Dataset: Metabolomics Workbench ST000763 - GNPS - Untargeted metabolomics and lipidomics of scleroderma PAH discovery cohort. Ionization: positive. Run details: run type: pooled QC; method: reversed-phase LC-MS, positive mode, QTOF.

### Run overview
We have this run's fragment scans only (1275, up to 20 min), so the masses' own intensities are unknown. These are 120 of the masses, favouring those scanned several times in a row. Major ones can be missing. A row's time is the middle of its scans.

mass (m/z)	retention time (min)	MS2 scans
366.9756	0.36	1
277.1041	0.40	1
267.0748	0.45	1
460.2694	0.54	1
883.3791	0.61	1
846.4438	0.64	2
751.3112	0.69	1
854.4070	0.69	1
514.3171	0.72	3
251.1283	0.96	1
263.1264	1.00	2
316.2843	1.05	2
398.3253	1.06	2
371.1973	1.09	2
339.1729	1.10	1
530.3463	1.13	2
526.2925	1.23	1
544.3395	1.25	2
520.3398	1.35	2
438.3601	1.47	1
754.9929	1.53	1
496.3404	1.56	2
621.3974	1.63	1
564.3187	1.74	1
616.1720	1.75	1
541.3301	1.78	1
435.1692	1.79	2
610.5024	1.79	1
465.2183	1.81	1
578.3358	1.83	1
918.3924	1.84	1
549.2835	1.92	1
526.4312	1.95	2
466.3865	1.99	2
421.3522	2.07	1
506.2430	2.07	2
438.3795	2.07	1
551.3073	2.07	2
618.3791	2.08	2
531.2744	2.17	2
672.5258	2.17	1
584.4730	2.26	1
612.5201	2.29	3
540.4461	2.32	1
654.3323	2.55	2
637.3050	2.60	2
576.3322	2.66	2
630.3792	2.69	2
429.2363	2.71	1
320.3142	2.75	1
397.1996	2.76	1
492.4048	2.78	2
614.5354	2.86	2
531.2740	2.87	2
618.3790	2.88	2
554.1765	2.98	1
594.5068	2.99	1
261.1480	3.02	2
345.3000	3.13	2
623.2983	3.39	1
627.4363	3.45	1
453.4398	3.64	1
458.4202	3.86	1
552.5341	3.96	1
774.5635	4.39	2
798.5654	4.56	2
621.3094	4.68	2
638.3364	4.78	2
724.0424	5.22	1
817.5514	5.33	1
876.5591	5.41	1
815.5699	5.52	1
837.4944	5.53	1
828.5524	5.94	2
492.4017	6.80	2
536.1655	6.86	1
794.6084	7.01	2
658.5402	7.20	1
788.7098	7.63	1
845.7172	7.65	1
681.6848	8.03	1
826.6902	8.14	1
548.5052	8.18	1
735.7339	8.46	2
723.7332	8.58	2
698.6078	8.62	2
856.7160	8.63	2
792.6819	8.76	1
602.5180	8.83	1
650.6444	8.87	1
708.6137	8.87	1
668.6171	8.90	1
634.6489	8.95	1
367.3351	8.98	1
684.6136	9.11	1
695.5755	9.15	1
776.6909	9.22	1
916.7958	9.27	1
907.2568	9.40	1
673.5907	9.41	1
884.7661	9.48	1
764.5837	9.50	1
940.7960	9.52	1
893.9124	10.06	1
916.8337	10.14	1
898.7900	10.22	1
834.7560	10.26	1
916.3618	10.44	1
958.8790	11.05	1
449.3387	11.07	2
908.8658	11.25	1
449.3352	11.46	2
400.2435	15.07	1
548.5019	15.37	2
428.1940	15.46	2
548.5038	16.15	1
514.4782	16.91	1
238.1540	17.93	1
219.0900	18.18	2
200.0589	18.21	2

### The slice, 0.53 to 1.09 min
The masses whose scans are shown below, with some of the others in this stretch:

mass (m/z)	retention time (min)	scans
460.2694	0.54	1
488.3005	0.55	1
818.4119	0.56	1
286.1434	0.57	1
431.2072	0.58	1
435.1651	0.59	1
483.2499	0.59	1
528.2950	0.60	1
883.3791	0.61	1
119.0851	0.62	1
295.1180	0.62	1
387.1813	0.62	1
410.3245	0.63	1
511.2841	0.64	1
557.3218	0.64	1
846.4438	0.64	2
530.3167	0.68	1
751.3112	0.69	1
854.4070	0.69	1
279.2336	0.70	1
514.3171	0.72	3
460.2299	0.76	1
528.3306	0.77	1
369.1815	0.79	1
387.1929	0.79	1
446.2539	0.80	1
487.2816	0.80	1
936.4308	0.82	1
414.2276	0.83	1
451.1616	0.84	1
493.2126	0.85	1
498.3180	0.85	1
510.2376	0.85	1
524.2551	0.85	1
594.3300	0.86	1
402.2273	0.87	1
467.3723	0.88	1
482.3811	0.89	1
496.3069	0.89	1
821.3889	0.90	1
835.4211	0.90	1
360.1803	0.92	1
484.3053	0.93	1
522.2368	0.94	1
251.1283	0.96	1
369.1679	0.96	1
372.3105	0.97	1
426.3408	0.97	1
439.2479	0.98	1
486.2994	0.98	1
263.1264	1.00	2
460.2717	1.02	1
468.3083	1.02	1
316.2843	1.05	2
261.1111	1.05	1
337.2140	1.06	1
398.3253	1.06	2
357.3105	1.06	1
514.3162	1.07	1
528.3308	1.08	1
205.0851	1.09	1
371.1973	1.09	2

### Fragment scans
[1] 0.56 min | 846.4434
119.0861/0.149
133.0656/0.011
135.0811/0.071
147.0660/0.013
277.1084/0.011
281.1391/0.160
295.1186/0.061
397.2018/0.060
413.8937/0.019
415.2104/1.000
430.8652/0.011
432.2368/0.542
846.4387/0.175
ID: By mass alone: 135.0811 C9H11O+, 119.0861 C9H11+. No confident formula. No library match.

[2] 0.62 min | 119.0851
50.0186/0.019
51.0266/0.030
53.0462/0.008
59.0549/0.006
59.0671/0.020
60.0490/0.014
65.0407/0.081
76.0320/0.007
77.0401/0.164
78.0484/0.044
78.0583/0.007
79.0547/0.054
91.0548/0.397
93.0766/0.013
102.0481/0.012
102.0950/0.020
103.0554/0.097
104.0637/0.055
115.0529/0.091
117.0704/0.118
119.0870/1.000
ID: Composition C9H11+; not identified further. May be an in-source fragment.

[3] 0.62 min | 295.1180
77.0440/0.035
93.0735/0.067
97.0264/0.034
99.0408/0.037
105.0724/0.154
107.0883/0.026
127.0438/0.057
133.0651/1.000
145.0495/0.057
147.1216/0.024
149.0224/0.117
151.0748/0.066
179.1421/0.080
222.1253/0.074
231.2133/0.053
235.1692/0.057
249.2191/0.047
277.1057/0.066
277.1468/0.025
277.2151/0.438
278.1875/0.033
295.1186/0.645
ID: Composition C15H19O6+; not identified further. A better scan would help confirm this.
Peaks:
  133.0651 = C9H9O+
  145.0495 = C6H9O4+
  151.0748 = C9H11O2+
  179.1421 = C12H19O+
  277.1057 = C15H17O5+ (loss of H2O)
  295.1186 = C15H19O6+ precursor

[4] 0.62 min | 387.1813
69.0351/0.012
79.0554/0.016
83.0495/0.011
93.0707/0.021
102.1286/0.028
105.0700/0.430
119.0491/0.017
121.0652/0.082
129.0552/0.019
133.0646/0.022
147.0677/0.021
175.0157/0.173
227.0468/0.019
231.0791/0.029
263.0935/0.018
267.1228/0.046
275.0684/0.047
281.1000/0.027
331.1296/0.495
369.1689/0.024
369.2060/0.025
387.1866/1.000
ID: By mass alone: 121.0652 C8H9O+, 105.0700 C8H9+, 102.1286 C6H16N+. No confident formula. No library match.

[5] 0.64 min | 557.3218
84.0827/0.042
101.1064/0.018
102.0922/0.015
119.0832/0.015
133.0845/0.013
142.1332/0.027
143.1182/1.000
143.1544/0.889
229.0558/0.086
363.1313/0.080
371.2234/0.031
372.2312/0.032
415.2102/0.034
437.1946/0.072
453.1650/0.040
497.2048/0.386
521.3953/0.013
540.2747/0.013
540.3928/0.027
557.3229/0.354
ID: By mass alone: 143.1544 C8H19N2+, 143.1182 C7H15N2O+. No confident formula. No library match.

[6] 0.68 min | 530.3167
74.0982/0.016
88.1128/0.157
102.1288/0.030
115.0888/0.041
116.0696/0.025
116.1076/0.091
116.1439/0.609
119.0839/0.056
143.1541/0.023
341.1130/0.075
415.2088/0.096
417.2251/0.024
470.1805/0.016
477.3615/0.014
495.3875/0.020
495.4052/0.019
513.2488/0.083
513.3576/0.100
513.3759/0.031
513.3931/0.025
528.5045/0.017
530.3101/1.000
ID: By mass alone: 116.1439 C7H18N+, 116.1076 C6H14NO+, 88.1128 C5H14N+. No confident formula. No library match.

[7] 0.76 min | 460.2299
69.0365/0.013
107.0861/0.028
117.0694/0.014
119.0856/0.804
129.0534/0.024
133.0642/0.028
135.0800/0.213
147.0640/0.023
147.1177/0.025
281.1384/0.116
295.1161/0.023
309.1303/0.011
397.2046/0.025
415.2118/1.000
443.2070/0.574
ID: C25H34NO7+; most likely C25H30O7 as [M+NH4]+. No structure assigned.
Peaks:
  119.0856 = C9H11+
  135.0800 = C9H11O+
  281.1384 = C15H21O5+
  415.2118 = C24H31O6+ (loss of CH3NO)
  443.2070 = C25H31O7+ (loss of NH3)

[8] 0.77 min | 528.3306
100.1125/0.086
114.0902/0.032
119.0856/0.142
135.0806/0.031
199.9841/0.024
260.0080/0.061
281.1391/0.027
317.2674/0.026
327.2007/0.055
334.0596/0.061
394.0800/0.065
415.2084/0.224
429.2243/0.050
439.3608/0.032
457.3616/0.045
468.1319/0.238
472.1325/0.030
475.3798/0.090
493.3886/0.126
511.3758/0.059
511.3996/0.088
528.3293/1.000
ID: By mass alone: 119.0856 C9H11+, 100.1125 C6H14N+. No confident formula. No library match.

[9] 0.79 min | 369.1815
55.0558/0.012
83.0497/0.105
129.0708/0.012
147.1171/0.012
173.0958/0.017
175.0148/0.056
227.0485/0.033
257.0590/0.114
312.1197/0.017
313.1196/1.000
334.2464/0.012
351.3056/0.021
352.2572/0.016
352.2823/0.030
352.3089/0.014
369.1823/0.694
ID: Tentative composition C21H25N2O4+.
Peaks:
  83.0497 = C5H7O+
  313.1196 = C17H17N2O4+ (loss of C4H8)
  369.1823 = C21H25N2O4+ precursor

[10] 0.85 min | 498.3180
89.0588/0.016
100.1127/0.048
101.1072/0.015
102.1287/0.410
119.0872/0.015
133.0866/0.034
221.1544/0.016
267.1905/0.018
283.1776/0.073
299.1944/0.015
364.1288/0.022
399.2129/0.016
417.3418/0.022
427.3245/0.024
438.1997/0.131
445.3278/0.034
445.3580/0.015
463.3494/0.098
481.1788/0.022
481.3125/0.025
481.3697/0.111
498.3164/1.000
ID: By mass alone: 133.0866 C6H13O3+, 102.1287 C6H16N+, 100.1127 C6H14N+. No confident formula. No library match.

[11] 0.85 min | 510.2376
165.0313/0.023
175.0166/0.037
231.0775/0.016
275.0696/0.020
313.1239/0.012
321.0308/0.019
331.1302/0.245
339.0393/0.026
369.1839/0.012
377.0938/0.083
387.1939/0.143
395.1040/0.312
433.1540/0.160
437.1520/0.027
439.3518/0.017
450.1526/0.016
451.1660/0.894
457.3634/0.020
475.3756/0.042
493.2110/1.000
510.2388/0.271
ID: C22H42NO8P2+; most likely C22H38O8P2 as [M+NH4]+. No structure assigned.
Peaks:
  395.1040 = C15H25O8P2+
  433.1540 = C19H31O7P2+
  451.1660 = C19H33O8P2+ (loss of C3H9N)
  493.2110 = C22H39O8P2+ (loss of NH3)
  510.2388 = C22H42NO8P2+ precursor

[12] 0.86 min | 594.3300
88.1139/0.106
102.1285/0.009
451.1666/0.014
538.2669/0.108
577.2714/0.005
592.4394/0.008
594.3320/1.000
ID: Neutral losses: C4H8 to 538.2669. By mass alone: 102.1285 C6H16N+. No confident formula. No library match.

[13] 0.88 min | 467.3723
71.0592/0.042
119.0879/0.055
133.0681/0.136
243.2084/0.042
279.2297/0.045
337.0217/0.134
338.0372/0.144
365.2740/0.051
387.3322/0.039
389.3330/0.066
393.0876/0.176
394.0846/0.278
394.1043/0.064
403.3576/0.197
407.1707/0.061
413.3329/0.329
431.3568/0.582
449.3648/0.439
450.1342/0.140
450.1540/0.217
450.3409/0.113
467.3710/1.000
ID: Tentative composition C28H51O5+. A better scan would help confirm this.

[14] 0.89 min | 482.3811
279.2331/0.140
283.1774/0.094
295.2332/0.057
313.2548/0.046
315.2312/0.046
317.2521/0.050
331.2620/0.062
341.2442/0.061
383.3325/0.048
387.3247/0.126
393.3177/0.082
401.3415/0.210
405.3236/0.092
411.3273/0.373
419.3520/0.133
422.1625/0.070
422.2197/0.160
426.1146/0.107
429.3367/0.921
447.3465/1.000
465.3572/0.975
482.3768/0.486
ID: C28H52NO5+; most likely C28H48O5 as [M+NH4]+. No structure assigned.
Peaks:
  279.2331 = C18H31O2+
  383.3325 = C27H43O+
  387.3247 = C26H43O2+
  393.3177 = C28H41O+
  401.3415 = C27H45O2+
  411.3273 = C28H43O2+
  419.3520 = C27H47O3+ (loss of CH5NO2)
  429.3367 = C28H45O3+ (loss of 2 H2O + NH3)
  447.3465 = C28H47O4+ (loss of H2O + NH3)
  465.3572 = C28H49O5+ (loss of NH3)

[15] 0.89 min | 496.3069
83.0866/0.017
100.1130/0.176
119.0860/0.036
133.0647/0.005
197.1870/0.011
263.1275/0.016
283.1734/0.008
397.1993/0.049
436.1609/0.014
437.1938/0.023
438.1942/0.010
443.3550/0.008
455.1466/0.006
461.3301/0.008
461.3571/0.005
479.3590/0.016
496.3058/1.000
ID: By mass alone: 119.0860 C9H11+, 100.1130 C6H14N+. Ranked ion formulas (unconfirmed): C30H42NO5+ 0.40. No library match.

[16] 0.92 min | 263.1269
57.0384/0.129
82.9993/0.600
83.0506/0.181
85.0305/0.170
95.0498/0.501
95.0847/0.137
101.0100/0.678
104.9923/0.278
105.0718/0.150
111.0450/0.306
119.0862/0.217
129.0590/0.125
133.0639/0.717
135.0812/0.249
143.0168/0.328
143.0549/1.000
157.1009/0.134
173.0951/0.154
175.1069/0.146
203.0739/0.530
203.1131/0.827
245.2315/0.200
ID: By mass alone: 157.1009 C12H13+, 135.0812 C9H11O+, 119.0862 C9H11+, 111.0450 C6H7O2+, 95.0847 C7H11+, 95.0498 C6H7O+. No confident formula. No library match.

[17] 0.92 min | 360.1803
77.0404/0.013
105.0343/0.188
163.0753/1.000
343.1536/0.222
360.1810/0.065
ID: Tentatively Di(propylene glycol) dibenzoate, CC(COCC(C)OC(=O)c1ccccc1)OC(=O)c1ccccc1 or a related isomer (C20H22O5, [M+NH4]+).
Candidates for C20H22O5 [M+NH4]+, with the chance of each:
  Di(propylene glycol) dibenzoate, CC(COCC(C)OC(=O)c1ccccc1)OC(=O)c1ccccc1: 0.40
  3-(3-benzoyloxypropoxy)propyl benzoate, O=C(OCCCOCCCOC(=O)c1ccccc1)c1ccccc1: 0.08
  2-(2-benzoyloxypropoxy)propyl benzoate, CC(COC(=O)c1ccccc1)OCC(C)OC(=O)c1ccccc1: 0.04
  2-(1-benzoyloxypropan-2-yloxy)propyl benzoate, CC(COC(=O)c1ccccc1)OC(C)COC(=O)c1ccccc1: 0.03
  not listed: 0.45
Peaks:
  105.0343 = C7H5O+
  163.0753 = C10H11O2+
  343.1536 = C20H23O5+ (loss of NH3)
  360.1810 = C20H26NO5+ precursor

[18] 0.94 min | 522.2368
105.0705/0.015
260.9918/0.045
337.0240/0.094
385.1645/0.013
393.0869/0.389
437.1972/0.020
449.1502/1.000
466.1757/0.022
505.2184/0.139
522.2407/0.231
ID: Ranked ion formulas (unconfirmed): C23H40NO10S+ 0.59. Under C23H40NO10S+: fragment formulas: 449.1502 C19H29O10S+, 393.0869 C15H21O10S+, 337.0240 C11H13O10S+, 260.9918 C5H9O10S+. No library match.

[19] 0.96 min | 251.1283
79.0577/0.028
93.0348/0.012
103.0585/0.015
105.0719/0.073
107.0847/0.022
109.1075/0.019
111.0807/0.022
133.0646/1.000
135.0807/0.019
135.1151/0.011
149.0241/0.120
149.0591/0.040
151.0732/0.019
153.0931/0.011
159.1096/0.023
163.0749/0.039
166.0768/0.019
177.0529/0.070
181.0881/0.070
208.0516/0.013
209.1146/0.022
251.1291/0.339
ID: C14H19O4+; most likely C14H18O4 as [M+H]+. No structure assigned.
Peaks:
  133.0646 = C9H9O+
  149.0241 = C8H5O3+
  251.1291 = C14H19O4+ precursor

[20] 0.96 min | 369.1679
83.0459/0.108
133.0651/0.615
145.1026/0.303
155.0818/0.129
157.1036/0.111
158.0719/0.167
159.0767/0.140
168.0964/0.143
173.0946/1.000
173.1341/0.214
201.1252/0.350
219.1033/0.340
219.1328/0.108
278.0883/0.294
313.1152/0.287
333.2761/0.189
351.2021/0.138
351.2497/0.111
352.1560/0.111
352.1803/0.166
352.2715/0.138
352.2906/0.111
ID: Composition C20H26NaO5+; not identified further.

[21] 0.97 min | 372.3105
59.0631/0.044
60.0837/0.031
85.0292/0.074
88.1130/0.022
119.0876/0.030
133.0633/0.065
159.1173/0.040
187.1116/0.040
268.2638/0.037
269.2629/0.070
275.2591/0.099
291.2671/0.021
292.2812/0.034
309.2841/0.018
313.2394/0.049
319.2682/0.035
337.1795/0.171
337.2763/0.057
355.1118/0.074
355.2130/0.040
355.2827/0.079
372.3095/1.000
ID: Tentative composition C21H42NO4+.

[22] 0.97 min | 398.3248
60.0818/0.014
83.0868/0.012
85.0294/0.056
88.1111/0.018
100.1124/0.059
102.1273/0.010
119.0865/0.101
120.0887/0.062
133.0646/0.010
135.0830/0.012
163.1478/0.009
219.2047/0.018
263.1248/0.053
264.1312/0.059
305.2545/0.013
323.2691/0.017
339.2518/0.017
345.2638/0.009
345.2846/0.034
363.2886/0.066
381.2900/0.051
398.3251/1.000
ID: Lipid: CAR 16:1 (C23H43NO4, [M+H]+).
Peaks:
  60.0818 = C3H10N+
  85.0294 = C4H5O2+
  100.1124 = C6H14N+
  102.1273 = C6H16N+
  119.0865 = C9H11+
  133.0646 = C9H9O+
  163.1478 = C12H19+
  339.2518 = C20H35O4+ (loss of C3H9N)
  363.2886 = C23H39O3+ (loss of H2O + NH3)
  398.3251 = C23H44NO4+ precursor

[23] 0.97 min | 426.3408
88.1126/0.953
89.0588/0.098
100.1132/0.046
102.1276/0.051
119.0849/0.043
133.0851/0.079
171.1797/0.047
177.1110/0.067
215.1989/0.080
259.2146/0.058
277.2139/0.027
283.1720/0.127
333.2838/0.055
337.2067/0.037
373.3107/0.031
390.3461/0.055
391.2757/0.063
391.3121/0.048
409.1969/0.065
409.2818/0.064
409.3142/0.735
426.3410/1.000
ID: Tentative composition C21H48NO7+. A better scan would help confirm this.
Peaks:
  89.0588 = C4H9O2+
  119.0849 = C9H11+
  133.0851 = C6H13O3+
  409.3142 = C21H45O7+ (loss of NH3)
  426.3410 = C21H48NO7+ precursor

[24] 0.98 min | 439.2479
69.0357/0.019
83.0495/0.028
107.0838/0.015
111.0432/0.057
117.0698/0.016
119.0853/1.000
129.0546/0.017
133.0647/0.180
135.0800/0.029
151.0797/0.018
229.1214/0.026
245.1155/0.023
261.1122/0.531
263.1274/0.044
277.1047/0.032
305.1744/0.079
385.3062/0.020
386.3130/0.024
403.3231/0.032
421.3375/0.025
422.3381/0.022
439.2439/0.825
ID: Ranked ion formulas (unconfirmed): C27H35O5+ 0.71. Under C27H35O5+: fragment formulas: 305.1744 C18H25O4+, 263.1274 C15H19O4+, 261.1122 C15H17O4+, 133.0647 C9H9O+, 119.0853 C9H11+, 111.0432 C6H7O2+. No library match.

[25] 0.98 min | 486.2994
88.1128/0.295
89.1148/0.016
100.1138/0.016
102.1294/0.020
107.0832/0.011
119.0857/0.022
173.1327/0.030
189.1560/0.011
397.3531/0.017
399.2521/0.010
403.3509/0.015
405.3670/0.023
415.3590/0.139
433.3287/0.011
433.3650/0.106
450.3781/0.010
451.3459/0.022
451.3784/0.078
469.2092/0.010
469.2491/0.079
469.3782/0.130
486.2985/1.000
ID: By mass alone: 173.1327 C13H17+, 119.0857 C9H11+, 88.1128 C5H14N+. No confident formula. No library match.

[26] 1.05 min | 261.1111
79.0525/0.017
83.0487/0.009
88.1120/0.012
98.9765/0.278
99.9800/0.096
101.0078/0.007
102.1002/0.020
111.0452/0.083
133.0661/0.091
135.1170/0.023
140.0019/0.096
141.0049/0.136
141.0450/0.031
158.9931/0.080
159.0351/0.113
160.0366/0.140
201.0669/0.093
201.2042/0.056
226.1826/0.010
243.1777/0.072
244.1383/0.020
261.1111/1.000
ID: By mass alone: 141.0450 C9H5N2+, 135.1170 C10H15+. No confident formula. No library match.

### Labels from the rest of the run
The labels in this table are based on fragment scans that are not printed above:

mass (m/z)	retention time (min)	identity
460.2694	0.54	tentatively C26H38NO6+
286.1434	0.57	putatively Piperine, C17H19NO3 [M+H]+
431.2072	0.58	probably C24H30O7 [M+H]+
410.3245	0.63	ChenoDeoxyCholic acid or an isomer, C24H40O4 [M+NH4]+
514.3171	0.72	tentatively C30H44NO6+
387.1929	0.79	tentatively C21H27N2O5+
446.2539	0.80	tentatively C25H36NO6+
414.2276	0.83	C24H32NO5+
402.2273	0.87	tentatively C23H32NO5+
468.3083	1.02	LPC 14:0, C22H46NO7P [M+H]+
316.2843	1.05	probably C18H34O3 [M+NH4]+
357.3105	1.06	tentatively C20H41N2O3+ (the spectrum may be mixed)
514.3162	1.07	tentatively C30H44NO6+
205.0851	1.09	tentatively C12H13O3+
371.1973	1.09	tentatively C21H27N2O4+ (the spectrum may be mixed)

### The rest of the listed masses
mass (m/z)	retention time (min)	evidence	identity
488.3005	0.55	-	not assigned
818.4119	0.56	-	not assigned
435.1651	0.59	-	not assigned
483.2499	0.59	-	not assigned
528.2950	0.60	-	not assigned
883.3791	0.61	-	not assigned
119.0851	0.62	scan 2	probably C9H11+
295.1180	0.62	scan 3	probably C15H19O6+
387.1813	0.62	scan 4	not assigned
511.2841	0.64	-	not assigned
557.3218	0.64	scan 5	not assigned
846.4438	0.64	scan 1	not assigned
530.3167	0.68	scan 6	not assigned
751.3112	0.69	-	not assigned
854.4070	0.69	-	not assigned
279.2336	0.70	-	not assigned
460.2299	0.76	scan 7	probably C25H30O7 [M+NH4]+
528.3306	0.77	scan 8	not assigned
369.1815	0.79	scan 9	tentatively C21H25N2O4+
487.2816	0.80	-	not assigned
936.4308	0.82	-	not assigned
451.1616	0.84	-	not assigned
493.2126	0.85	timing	probably [M+H]+ of the molecule that gives 510.2376 (C22H38O8P2)
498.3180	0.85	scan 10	not assigned
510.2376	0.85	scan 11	probably C22H38O8P2 [M+NH4]+
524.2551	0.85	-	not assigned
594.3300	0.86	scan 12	not assigned
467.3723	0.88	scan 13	tentatively C28H51O5+
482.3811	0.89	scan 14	probably C28H48O5 [M+NH4]+
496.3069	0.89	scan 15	not assigned
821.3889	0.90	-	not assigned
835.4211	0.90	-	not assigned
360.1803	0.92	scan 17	tentatively Di(propylene glycol) dibenzoate or an isomer, C20H22O5 [M+NH4]+, usually a lab contaminant
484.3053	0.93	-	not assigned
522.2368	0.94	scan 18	not assigned
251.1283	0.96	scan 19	probably C14H18O4 [M+H]+
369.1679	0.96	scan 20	probably C20H26NaO5+
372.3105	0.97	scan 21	tentatively C21H42NO4+
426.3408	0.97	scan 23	tentatively C21H48NO7+
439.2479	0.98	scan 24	not assigned
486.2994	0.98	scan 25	not assigned
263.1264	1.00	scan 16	not assigned
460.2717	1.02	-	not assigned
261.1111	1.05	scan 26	not assigned
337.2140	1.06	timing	probably [M+K]+ of the molecule that gives 316.2843 (C18H34O3)
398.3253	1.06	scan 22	CAR 16:1, C23H43NO4 [M+H]+
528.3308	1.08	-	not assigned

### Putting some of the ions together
- At 0.85 min, 2 masses probably come from one molecule, C22H38O8P2: 510.2376 [M+NH4]+ and 493.2126 [M+H]+.
- At 1.05 min, 2 masses probably come from one molecule, C18H34O3: 316.2843 [M+NH4]+ and 337.2140 [M+K]+.